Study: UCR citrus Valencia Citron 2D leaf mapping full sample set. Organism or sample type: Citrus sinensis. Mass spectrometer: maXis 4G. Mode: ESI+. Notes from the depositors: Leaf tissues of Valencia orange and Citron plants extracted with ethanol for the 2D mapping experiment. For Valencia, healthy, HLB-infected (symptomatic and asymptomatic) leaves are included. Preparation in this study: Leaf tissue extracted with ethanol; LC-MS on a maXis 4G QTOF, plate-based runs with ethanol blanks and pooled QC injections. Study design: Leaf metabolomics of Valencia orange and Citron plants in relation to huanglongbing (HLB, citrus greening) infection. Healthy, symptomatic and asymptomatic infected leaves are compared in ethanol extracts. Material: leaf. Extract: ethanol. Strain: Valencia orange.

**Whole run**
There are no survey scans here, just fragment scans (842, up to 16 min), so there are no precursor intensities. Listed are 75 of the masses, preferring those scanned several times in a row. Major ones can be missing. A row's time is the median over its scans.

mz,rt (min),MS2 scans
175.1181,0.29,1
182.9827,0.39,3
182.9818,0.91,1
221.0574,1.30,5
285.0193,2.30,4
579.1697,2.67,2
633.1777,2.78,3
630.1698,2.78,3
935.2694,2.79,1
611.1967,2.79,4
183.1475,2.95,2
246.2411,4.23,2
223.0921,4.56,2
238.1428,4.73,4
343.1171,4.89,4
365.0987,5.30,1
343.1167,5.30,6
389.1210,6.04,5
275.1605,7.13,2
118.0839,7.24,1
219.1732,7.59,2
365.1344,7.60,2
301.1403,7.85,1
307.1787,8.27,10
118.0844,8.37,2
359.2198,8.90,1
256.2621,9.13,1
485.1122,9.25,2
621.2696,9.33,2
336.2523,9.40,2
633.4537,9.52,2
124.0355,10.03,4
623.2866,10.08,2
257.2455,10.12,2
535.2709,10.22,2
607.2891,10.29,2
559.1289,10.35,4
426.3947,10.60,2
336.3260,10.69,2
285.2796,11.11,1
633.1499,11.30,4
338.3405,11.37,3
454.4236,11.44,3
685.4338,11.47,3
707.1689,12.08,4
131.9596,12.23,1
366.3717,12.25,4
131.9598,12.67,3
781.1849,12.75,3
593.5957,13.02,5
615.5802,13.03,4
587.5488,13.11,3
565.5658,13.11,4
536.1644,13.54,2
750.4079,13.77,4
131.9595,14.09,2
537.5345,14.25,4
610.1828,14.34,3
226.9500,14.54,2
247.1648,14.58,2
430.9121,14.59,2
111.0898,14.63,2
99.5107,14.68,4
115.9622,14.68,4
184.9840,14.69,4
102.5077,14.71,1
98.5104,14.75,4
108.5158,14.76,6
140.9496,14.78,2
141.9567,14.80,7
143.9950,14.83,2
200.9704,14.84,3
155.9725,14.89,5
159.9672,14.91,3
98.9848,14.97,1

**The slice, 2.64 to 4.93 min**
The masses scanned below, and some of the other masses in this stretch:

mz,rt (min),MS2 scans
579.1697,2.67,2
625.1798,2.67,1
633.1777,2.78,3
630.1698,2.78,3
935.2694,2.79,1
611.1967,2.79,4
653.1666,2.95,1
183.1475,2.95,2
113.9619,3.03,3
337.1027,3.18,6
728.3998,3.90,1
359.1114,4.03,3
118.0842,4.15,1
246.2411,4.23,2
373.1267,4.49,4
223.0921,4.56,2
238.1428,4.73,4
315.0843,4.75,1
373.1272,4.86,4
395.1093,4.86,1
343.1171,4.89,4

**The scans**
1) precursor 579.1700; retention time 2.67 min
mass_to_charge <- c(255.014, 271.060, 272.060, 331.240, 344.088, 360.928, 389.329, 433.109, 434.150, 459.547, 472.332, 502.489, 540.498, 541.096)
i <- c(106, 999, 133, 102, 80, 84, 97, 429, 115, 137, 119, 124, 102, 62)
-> Likely formula C27H30O14 ([M+H]+, ion C27H31O14+). A better scan would help confirm this.
Assigned peaks:
- 433.109 C21H21O10+
- 271.060 C15H11O5+
- 255.014 C10H7O8+

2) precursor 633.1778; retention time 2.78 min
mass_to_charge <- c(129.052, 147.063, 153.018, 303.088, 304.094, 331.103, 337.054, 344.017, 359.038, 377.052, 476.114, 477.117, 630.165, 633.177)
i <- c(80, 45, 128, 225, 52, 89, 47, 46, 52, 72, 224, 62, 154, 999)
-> Tentative composition C28H34NaO15+.
Candidates for C28H34O15 [M+Na]+, with the chance of each:
- Hesperidin, COc1ccc(C2CC(=O)c3c(O)cc(OC4OC(COC5OC(C)C(O)C(O)C5O)C(O)C(O)C4O)cc3O2)cc1O (10%)
- Clematin, COc1cc(C2CC(=O)c3c(O)cc(OC4OC(COC5OC(C)C(O)C(O)C5O)C(O)C(O)C4O)cc3O2)ccc1O (5%)
- something else (85%)
Assigned peaks:
- 331.103 C14H19O9+
- 153.018 C7H5O4+
- 129.052 C4H10NaO3+

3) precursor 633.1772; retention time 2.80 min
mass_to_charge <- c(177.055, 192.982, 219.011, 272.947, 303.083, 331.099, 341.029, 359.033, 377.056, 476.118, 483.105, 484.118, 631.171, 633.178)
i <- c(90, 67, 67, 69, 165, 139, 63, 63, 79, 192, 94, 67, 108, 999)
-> Tentative composition C28H34NaO15+.
Candidates for C28H34O15 [M+Na]+, with the chance of each:
- Hesperidin, COc1ccc(C2CC(=O)c3c(O)cc(OC4OC(COC5OC(C)C(O)C(O)C5O)C(O)C(O)C4O)cc3O2)cc1O (7%)
- Clematin, COc1cc(C2CC(=O)c3c(O)cc(OC4OC(COC5OC(C)C(O)C(O)C5O)C(O)C(O)C4O)cc3O2)ccc1O (4%)
- Neohesperidin, COc1ccc(C2CC(=O)c3c(O)cc(OC4OC(CO)C(O)C(O)C4OC4OC(C)C(O)C(O)C4O)cc3O2)cc1O (3%)
- something else (86%)
Assigned peaks:
- 303.083 C14H16NaO6+
- 219.011 C5H8NaO8+
- 177.055 C10H9O3+

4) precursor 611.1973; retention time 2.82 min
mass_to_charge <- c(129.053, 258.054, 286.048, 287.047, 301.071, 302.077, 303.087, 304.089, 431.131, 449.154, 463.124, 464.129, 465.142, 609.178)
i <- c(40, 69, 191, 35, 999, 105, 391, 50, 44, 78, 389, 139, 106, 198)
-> [M+H]+ of C28H34O15; probably Hesperidin, COc1ccc(C2CC(=O)c3c(O)cc(OC4OC(COC5OC(C)C(O)C(O)C5O)C(O)C(O)C4O)cc3O2)cc1O or a near isomer. Class: Flavonoids.
Candidates for C28H34O15 [M+H]+, with the chance of each:
- Hesperidin, COc1ccc(C2CC(=O)c3c(O)cc(OC4OC(COC5OC(C)C(O)C(O)C5O)C(O)C(O)C4O)cc3O2)cc1O (34%)
- Neohesperidin, COc1ccc(C2CC(=O)c3c(O)cc(OC4OC(CO)C(O)C(O)C4OC4OC(C)C(O)C(O)C4O)cc3O2)cc1O (4%)
- Clematin, COc1cc(C2CC(=O)c3c(O)cc(OC4OC(COC5OC(C)C(O)C(O)C5O)C(O)C(O)C4O)cc3O2)ccc1O (4%)
- COc1ccc(C=CC(=O)c2c(O)cc(OC3OC(CO)C(O)C(O)C3OC3OC(C)C(O)C(O)C3O)cc2O)cc1O (4%)
- something else (54%)
Assigned peaks:
- 465.142 C22H25O11+
- 463.124 C22H23O11+
- 431.131 C22H23O9+
- 303.087 C16H15O6+
- 301.071 C16H13O6+

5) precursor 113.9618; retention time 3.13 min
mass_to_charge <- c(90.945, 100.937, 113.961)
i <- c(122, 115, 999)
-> Reads as inorganic or metal-containing ion. A better scan would help confirm this.

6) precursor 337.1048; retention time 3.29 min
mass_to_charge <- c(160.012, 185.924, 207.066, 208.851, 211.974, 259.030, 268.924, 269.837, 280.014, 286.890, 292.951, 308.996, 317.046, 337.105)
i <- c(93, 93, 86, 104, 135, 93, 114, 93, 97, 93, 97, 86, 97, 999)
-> Tentative composition C18H18NaO5+.

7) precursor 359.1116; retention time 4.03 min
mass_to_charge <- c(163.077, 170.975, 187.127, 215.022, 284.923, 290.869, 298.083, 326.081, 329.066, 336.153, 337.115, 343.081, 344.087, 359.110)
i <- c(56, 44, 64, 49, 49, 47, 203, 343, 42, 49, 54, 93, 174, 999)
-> Likely formula C19H18O7 ([M+H]+, ion C19H19O7+).

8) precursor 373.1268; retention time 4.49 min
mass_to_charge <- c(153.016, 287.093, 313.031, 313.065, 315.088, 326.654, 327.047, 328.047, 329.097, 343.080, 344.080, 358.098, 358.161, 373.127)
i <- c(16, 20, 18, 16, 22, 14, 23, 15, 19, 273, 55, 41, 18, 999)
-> Likely formula C20H20O7 ([M+H]+, ion C20H21O7+).
Assigned peaks:
- 373.127 C20H21O7+ (precursor)
- 343.080 C18H15O7+ loss of C2H6
- 315.088 C17H15O6+ loss of C3H6O
- 287.093 C16H15O5+ loss of C4H6O2

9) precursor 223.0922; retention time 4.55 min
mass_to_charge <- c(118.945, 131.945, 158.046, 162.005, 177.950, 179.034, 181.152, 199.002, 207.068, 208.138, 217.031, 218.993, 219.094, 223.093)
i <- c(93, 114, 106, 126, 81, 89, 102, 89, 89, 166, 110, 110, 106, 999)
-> Tentative composition C10H16NaO4+. This ion alone may not settle the call.

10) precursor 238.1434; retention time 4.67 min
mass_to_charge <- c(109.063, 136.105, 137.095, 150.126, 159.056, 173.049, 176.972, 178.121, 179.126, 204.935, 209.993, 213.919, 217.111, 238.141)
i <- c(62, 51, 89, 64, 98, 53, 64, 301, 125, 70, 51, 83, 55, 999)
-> Likely formula C13H19NO3 ([M+H]+, ion C13H20NO3+).

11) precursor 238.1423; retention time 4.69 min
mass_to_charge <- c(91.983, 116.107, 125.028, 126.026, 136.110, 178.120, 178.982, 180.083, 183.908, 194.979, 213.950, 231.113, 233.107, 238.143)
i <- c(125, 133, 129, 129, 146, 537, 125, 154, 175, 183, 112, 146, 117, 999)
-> Composition C13H20NO3+; not identified further. A better scan would help confirm this. Much of the strong signal is not assigned to this ion.

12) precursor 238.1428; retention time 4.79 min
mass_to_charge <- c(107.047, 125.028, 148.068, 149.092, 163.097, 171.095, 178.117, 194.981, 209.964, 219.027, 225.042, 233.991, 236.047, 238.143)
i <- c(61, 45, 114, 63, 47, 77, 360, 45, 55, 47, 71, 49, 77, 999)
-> Composition C13H20NO3+; not identified further. A better scan would help confirm this.

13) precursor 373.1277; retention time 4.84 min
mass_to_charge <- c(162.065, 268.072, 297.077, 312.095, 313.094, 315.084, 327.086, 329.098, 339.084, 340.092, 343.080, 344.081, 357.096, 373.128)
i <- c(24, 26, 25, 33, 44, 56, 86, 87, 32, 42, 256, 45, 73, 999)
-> Likely formula C20H20O7 ([M+H]+, ion C20H21O7+).
Assigned peaks:
- 373.128 C20H21O7+ (precursor)
- 357.096 C19H17O7+ loss of CH4
- 343.080 C18H15O7+ loss of C2H6
- 339.084 C19H15O6+
- 327.086 C18H15O6+ loss of C2H6O
- 315.084 C17H15O6+ loss of C3H6O
- 297.077 C17H13O5+ loss of C3H8O2

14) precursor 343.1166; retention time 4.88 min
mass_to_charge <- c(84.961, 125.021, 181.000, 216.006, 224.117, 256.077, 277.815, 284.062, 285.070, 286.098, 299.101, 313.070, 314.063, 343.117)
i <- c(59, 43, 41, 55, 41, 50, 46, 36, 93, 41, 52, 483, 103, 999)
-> Likely formula C19H18O6 ([M+H]+, ion C19H19O6+).
Assigned peaks:
- 343.117 C19H19O6+ (precursor)
- 313.070 C17H13O6+ loss of C2H6

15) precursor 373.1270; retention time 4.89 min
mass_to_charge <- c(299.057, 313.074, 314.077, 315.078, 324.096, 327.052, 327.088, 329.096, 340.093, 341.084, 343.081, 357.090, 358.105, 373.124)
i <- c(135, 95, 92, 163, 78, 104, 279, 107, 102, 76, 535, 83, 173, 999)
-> Likely formula C20H20O7 ([M+H]+, ion C20H21O7+).

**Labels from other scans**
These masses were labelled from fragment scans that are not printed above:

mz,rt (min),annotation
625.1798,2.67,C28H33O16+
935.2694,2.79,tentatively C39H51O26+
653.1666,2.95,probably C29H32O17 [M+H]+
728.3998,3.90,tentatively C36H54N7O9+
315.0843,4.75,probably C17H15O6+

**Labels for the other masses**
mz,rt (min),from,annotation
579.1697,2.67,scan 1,probably C27H30O14 [M+H]+
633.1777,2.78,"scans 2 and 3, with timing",probably [M+Na]+ of the molecule that gives 611.1967 (likely Hesperidin or an isomer)
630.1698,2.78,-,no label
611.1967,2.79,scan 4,"likely Hesperidin or an isomer, C28H34O15 [M+H]+"
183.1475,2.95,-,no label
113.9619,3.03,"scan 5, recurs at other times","probably an inorganic or metal-containing ion (perhaps background, or a peak's tail)"
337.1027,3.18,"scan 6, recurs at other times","tentatively C18H18NaO5+ (perhaps background, or a peak's tail)"
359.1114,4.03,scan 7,probably C19H18O7 [M+H]+
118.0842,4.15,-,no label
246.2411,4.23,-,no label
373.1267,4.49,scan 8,probably C20H20O7 [M+H]+
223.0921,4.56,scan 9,tentatively C10H16NaO4+
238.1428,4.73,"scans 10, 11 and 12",probably C13H19NO3 [M+H]+
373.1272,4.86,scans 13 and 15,probably C20H20O7 [M+H]+
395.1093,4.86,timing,probably [M+Na]+ of the molecule that gives 373.1272 (C20H20O7)
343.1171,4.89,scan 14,probably C19H18O6 [M+H]+

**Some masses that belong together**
- At 2.79 min, 2 masses probably come from one molecule, likely Hesperidin or an isomer (C28H34O15): 611.1967 [M+H]+ and 633.1777 [M+Na]+.
- At 4.86 min, 2 masses probably come from one molecule, C20H20O7: 373.1272 [M+H]+ and 395.1093 [M+Na]+.